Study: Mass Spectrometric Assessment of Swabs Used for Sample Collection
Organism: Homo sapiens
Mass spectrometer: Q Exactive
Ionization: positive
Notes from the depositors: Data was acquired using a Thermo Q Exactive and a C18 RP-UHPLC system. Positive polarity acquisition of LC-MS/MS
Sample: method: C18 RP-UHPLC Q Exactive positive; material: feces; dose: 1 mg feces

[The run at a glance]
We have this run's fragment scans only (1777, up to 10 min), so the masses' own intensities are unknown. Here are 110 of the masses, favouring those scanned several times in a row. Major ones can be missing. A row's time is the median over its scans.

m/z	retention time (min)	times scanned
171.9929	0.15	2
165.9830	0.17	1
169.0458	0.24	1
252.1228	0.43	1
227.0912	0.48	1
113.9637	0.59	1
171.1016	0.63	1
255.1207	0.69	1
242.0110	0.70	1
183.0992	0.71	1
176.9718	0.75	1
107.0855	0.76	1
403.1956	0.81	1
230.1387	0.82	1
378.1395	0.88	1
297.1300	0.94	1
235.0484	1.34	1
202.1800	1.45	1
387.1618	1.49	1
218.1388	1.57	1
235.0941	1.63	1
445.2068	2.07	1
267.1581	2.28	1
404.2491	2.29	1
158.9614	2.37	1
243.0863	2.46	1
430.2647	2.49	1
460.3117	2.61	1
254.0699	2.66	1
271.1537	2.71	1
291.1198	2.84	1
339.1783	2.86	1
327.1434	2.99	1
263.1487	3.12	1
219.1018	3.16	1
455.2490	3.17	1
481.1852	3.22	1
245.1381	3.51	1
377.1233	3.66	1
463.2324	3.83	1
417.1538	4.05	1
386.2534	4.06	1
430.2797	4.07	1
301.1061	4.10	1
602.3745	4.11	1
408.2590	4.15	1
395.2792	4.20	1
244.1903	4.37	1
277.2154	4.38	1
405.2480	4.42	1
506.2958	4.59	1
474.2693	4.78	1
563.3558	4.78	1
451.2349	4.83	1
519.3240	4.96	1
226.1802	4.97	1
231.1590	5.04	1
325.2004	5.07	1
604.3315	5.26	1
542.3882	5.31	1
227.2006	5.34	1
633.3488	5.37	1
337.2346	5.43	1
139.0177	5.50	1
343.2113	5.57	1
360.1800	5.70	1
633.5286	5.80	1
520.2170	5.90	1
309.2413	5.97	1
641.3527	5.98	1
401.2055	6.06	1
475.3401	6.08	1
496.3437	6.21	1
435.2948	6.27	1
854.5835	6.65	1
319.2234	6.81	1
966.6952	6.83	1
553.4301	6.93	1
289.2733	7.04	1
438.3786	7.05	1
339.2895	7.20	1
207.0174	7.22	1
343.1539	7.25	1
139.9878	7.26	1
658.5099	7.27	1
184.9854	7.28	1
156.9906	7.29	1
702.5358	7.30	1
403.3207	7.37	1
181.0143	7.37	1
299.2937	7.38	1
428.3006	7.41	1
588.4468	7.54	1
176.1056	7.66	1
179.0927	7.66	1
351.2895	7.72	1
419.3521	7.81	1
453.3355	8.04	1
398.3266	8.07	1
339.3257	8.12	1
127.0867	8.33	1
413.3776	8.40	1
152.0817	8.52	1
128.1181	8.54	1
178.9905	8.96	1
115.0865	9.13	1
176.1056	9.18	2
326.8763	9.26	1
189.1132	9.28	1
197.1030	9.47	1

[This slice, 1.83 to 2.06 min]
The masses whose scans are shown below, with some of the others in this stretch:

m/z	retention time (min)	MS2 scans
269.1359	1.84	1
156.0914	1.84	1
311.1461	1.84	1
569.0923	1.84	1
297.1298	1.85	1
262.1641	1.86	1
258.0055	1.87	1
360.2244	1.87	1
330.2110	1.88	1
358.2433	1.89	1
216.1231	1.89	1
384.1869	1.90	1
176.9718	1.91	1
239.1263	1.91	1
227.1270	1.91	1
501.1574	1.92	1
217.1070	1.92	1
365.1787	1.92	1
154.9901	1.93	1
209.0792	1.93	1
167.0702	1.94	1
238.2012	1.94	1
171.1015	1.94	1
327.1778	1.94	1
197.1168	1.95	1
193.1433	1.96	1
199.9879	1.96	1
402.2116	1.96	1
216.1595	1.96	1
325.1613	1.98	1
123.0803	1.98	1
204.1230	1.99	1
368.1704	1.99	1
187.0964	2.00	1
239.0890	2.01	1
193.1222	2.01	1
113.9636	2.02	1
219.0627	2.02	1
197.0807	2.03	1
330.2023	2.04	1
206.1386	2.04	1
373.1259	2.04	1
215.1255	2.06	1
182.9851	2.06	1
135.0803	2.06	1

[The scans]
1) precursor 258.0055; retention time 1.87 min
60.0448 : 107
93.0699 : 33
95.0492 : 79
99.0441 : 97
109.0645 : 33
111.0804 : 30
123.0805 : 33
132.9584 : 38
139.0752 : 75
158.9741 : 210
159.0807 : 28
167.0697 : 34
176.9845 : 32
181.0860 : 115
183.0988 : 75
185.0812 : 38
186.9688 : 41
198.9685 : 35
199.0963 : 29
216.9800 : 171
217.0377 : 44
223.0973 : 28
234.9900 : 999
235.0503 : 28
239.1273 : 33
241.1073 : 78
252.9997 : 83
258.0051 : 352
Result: Reads as iron adduct ion (FeC8H12NO5+).

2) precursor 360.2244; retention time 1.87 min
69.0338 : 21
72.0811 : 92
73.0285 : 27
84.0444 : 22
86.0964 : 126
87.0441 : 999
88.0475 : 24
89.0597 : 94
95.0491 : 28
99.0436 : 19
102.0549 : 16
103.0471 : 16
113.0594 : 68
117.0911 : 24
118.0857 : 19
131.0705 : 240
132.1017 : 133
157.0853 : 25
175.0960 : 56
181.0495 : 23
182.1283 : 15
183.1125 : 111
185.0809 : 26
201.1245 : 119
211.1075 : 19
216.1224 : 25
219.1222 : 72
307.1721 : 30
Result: Tentative composition C14H34NO9+.
Peak assignments: 87.0441 C4H7O2+; 89.0597 C4H9O2+; 113.0594 C6H9O2+; 131.0705 C6H11O3+; 175.0960 C8H15O4+

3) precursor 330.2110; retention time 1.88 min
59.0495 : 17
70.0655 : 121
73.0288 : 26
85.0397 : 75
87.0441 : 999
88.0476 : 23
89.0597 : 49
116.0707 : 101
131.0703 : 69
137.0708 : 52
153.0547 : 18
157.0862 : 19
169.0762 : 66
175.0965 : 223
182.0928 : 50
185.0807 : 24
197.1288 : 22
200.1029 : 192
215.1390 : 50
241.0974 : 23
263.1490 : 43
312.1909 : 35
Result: Small ions: 116.0707 C5H10NO2+, 87.0441 C4H7O2+, 85.0397 C3H5N2O+, 70.0655 C4H8N+.

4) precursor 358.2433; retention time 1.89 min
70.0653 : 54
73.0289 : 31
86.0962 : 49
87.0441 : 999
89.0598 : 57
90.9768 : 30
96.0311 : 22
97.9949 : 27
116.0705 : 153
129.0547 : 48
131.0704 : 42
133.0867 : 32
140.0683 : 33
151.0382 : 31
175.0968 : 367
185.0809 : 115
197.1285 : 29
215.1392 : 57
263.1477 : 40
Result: Small ions: 116.0705 C5H10NO2+, 89.0598 C4H9O2+, 87.0441 C4H7O2+, 70.0653 C4H8N+.

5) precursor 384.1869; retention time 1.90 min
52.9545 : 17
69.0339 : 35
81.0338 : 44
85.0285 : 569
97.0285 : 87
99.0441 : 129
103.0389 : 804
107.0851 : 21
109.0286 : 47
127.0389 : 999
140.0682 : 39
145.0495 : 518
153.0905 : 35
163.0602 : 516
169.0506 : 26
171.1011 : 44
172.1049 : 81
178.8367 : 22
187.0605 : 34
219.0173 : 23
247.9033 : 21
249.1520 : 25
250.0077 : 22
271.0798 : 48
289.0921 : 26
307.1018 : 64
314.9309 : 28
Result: Tentative composition C15H30NO10+. Another ion of the same compound would help confirm this.
Peak assignments: 81.0338 C5H5O+; 85.0285 C4H5O2+; 97.0285 C5H5O2+; 99.0441 C5H7O2+; 103.0389 C4H7O3+; 109.0286 C6H5O2+; 127.0389 C6H7O3+; 145.0495 C6H9O4+; 163.0602 C6H11O5+; 171.1011 C9H15O3+; 271.0798 C12H15O7+; 307.1018 C12H19O9+

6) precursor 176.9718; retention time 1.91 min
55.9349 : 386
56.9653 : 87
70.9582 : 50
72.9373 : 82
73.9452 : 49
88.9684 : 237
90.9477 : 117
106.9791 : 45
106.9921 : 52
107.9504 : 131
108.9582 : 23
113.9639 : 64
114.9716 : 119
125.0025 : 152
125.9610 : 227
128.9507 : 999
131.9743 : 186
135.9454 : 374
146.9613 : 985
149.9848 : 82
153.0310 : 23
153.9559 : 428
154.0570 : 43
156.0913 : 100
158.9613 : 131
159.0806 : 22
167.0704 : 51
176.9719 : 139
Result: Likely inorganic or metal-containing ion.

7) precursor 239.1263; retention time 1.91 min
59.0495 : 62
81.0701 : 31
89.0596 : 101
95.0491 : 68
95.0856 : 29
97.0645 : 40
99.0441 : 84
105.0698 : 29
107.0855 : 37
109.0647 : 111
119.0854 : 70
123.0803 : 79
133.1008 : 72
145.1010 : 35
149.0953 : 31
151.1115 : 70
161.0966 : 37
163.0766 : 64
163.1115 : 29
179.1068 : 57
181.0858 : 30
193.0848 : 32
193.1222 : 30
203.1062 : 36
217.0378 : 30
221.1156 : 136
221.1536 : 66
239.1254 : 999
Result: Losses from the precursor: H2O to 221.1156, 2 H2O to 203.1062, CH2O2 to 193.1222, C2H6O to 193.0848. Small ions: 145.1010 C11H13+, 133.1008 C10H13+, 119.0854 C9H11+, 107.0855 C8H11+, 105.0698 C8H9+, 95.0856 C7H11+, 89.0596 C4H9O2+, 81.0701 C6H9+, 59.0495 C3H7O+.

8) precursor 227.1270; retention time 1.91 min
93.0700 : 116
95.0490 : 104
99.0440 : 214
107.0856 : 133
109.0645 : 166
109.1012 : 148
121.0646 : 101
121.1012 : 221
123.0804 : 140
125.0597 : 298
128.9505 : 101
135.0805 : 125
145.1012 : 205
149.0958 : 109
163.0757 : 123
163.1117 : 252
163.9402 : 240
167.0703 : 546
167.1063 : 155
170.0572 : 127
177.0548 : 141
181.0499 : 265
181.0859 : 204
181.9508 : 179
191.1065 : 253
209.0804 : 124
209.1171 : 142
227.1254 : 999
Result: Losses from the precursor: 2 H2O to 191.1065, C2H6O to 181.0859, C2H4O2 to 167.1063, CH2O2 + H2O to 163.1117. Small ions: 121.1012 C9H13+, 109.1012 C8H13+, 107.0856 C8H11+, 93.0700 C7H9+.

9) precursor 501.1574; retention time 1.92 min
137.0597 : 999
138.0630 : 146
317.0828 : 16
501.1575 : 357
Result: [M+Na]+ of C20H30O13; a weak lead is Kelampayoside A, COc1cc(OC2OC(COC3OCC(O)(CO)C3O)C(O)C(O)C2O)cc(OC)c1OC or something close to it.
Ranked candidates for C20H30O13 [M+Na]+: Kelampayoside A, COc1cc(OC2OC(COC3OCC(O)(CO)C3O)C(O)C(O)C2O)cc(OC)c1OC 10%; COc1cc(OC2OC(COC3OCC(O)C(O)C3O)C(O)C(O)C2O)cc(OC)c1OC 5%; not listed 85%
Peak assignments: 137.0597 C8H9O2+; 501.1575 C20H30NaO13+ (precursor)

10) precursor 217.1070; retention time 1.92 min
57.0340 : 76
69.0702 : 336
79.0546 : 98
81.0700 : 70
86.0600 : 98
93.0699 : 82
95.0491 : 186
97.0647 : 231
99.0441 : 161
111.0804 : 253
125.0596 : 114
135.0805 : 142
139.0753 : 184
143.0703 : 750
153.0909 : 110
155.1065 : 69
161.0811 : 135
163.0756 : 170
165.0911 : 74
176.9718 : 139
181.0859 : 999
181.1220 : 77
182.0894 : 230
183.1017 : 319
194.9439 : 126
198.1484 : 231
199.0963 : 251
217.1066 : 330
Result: Likely formula C10H16O5 ([M+H]+, ion C10H17O5+).
Peak assignments: 57.0340 C3H5O+; 69.0702 C5H9+; 79.0546 C6H7+; 81.0700 C6H9+; 93.0699 C7H9+; 95.0491 C6H7O+; 97.0647 C6H9O+; 99.0441 C5H7O2+; 111.0804 C7H11O+; 125.0596 C7H9O2+ (loss of C3H8O3); 135.0805 C9H11O+; 139.0753 C8H11O2+ (loss of C2H6O3); 143.0703 C7H11O3+ (loss of C3H6O2); 153.0909 C9H13O2+ (loss of CH2O2 + H2O); 155.1065 C9H15O2+ (loss of CH2O3); 161.0811 C7H13O4+ (loss of C3H4O); 163.0756 C10H11O2+ (loss of 3 H2O); 181.0859 C10H13O3+ (loss of 2 H2O); 199.0963 C10H15O4+ (loss of H2O); 217.1066 C10H17O5+ (precursor)

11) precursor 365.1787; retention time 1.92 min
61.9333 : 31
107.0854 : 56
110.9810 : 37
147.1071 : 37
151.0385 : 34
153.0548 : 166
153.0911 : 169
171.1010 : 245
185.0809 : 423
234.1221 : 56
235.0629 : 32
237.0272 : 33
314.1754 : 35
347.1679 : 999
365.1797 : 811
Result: Losses from the precursor: H2O to 347.1679. Small ions: 153.0548 C8H9O3+, 107.0854 C8H11+. Tentative formulas, best first: C14H30NaO9+, score 0.15.

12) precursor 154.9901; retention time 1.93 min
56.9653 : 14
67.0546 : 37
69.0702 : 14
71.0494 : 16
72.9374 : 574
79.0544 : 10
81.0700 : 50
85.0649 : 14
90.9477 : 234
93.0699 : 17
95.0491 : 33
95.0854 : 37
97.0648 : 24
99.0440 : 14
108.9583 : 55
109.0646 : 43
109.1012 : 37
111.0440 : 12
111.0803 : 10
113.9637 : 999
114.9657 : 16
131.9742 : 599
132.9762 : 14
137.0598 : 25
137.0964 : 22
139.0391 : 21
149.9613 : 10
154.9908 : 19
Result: Likely inorganic or metal-containing ion.

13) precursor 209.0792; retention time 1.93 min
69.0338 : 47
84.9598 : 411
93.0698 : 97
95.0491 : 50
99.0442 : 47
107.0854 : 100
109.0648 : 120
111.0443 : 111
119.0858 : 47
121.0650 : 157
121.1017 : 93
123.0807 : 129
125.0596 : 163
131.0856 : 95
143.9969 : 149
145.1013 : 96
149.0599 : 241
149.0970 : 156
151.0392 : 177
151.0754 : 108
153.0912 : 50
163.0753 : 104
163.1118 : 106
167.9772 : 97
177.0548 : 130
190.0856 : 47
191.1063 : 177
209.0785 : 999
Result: Tentative composition C9H14NaO4+. Another ion of the same compound would help confirm this.

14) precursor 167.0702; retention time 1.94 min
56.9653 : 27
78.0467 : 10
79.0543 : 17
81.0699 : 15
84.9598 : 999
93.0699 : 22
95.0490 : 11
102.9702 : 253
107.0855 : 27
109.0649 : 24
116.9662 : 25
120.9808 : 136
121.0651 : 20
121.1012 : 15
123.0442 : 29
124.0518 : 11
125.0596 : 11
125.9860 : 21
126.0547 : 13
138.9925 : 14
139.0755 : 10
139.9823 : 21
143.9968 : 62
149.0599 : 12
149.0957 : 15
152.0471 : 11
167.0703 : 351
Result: Composition C9H11O3+; not identified further. Another ion of the same compound would help confirm this. Much of the strong signal is not assigned to this ion.

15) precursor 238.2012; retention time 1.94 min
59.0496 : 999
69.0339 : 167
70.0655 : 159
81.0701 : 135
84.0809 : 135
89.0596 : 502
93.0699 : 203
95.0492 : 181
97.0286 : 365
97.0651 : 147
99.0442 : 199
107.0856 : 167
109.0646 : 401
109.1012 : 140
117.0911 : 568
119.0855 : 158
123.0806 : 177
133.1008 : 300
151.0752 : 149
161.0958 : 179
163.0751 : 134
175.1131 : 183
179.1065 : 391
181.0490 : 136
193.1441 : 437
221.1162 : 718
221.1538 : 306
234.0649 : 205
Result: Tentative composition C11H28NO4+. This spectrum alone may not be enough to confirm it.
Peak assignments: 59.0496 C3H7O+; 69.0339 C4H5O+; 81.0701 C6H9+; 89.0596 C4H9O2+; 93.0699 C7H9+; 95.0492 C6H7O+; 97.0651 C6H9O+; 99.0442 C5H7O2+; 107.0856 C8H11+; 109.0646 C7H9O+; 109.1012 C8H13+; 117.0911 C6H13O2+; 119.0855 C9H11+; 123.0806 C8H11O+; 193.1441 C9H21O4+ (loss of C2H7N)

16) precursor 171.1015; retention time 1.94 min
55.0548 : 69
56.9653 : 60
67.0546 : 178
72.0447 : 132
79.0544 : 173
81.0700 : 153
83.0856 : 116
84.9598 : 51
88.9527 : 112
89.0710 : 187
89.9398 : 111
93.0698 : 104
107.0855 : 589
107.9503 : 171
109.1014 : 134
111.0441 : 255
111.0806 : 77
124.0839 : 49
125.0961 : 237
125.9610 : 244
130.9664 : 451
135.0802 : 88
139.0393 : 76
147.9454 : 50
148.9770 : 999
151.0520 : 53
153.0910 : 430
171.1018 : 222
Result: Likely formula C9H14O3 ([M+H]+, ion C9H15O3+).

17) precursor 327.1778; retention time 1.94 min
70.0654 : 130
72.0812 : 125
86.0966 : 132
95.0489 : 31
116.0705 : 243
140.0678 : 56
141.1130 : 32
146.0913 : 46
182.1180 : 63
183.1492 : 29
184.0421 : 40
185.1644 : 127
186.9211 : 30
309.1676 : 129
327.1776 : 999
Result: Losses from the precursor: H2O to 309.1676. Tentative formulas, best first: C13H23N6O4+, score 0.70. If right, neutral C13H22N6O4, [M+H]+. If C13H23N6O4+: assigned product ions: 309.1676 C13H21N6O3+, 185.1644 C10H21N2O+, 183.1492 C10H19N2O+, 182.1180 C10H16NO2+, 141.1130 C6H13N4+, 116.0705 C5H10NO2+, 95.0489 C6H7O+, 86.0966 C5H12N+, 72.0812 C4H10N+, 70.0654 C4H8N+.

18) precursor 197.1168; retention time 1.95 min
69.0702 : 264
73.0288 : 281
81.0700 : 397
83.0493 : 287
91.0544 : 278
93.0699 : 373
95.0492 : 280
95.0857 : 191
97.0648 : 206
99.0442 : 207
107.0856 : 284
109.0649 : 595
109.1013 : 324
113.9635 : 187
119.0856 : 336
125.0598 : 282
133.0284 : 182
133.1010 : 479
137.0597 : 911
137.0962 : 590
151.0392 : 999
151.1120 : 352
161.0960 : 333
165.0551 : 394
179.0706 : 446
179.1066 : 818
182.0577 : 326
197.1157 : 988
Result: Losses from the precursor: H2O to 179.1066, CH2O2 to 151.1120, C2H4O2 to 137.0962, CH2O2 + H2O to 133.1010. Small ions: 151.1120 C10H15O+, 133.1010 C10H13+, 125.0598 C7H9O2+, 119.0856 C9H11+, 109.1013 C8H13+, 107.0856 C8H11+, 99.0442 C5H7O2+, 95.0857 C7H11+, 93.0699 C7H9+, 91.0544 C7H7+, 83.0493 C5H7O+, 81.0700 C6H9+, 73.0288 C3H5O2+, 69.0702 C5H9+.

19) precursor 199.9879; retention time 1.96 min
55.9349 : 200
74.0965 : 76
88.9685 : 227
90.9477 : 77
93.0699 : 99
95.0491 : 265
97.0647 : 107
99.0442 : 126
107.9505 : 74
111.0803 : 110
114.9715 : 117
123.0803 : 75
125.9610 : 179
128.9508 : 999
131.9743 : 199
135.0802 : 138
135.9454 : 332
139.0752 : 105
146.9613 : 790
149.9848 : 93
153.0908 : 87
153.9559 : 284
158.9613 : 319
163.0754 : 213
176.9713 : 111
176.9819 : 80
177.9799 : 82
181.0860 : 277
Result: Likely inorganic or metal-containing ion.

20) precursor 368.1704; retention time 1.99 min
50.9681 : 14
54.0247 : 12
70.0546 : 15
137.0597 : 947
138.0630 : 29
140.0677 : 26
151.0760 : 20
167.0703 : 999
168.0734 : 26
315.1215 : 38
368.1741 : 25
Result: Tentative composition C18H26NO7+.
Peak assignments: 137.0597 C8H9O2+; 167.0703 C9H11O3+; 368.1741 C18H26NO7+ (precursor)

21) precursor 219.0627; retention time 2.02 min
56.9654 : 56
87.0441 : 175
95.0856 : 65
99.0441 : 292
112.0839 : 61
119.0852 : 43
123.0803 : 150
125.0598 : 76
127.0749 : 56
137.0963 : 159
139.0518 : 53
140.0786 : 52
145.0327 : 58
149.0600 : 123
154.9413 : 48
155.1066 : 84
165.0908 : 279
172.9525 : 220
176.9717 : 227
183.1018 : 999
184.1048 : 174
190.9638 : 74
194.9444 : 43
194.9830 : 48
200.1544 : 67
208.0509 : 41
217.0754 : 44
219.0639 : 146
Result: Composition C10H12NaO4+; not identified further. Another ion of the same compound would help confirm this. Much of the strong signal is not assigned to this ion.

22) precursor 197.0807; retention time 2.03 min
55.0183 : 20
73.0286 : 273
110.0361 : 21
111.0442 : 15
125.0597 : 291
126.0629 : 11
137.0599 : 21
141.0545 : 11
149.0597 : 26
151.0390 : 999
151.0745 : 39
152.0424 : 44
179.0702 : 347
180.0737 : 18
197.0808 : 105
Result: [M+H]+ of C10H12O4; best candidate, uncertain: beta-Hydroxypropiovanillone, COc1cc(C(=O)CCO)ccc1O. Likely class: Organooxygen compounds.
Ranked candidates for C10H12O4 [M+H]+: beta-Hydroxypropiovanillone, COc1cc(C(=O)CCO)ccc1O 57%; 3-hydroxy-1-(3-hydroxy-4-methoxyphenyl)propan-1-one, COc1ccc(C(=O)CCO)cc1O 3%; not listed 40%
Peak assignments: 73.0286 C3H5O2+; 125.0597 C7H9O2+ (loss of C3H4O2); 151.0390 C8H7O3+ (loss of C2H6O); 179.0702 C10H11O3+ (loss of H2O); 197.0808 C10H13O4+ (precursor)

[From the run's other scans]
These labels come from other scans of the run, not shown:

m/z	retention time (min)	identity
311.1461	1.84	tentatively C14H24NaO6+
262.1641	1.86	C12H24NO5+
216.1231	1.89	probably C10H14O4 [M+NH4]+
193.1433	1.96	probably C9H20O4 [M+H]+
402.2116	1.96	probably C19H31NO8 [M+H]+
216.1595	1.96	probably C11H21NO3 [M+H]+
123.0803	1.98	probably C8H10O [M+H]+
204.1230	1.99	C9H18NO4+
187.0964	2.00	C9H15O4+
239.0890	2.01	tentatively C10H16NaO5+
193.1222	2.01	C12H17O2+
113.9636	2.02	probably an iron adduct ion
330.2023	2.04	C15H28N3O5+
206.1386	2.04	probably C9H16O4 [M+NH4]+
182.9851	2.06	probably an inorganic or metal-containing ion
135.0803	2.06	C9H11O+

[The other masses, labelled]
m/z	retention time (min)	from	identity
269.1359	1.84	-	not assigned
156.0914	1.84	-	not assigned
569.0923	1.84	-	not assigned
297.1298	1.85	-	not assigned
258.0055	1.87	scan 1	probably an iron adduct ion
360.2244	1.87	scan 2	tentatively C14H34NO9+
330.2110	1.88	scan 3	not assigned
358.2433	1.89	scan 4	not assigned
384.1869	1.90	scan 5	tentatively C15H30NO10+
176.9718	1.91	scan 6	probably an inorganic or metal-containing ion
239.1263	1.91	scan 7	not assigned
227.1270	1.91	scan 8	not assigned
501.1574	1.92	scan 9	tentatively Kelampayoside A or an isomer, C20H30O13 [M+Na]+
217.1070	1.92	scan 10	probably C10H16O5 [M+H]+
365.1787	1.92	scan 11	not assigned
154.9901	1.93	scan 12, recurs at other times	probably an inorganic or metal-containing ion (perhaps background, or a peak's tail)
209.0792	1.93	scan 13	tentatively C9H14NaO4+
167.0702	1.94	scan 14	probably C9H11O3+ (the spectrum may be mixed)
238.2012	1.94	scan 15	tentatively C11H28NO4+
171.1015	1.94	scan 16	probably C9H14O3 [M+H]+
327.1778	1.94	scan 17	not assigned
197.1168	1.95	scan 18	not assigned
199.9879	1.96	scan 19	probably an inorganic or metal-containing ion
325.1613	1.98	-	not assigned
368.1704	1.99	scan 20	tentatively C18H26NO7+
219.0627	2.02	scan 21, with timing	probably [M+Na]+ of the molecule that gives 197.0807 (tentatively beta-Hydroxypropiovanillone)
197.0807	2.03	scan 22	tentatively beta-Hydroxypropiovanillone, C10H12O4 [M+H]+
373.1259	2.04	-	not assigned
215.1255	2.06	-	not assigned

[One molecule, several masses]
- At 2.03 min, 2 masses probably come from one molecule, tentatively beta-Hydroxypropiovanillone (C10H12O4): 197.0807 [M+H]+ and 219.0627 [M+Na]+.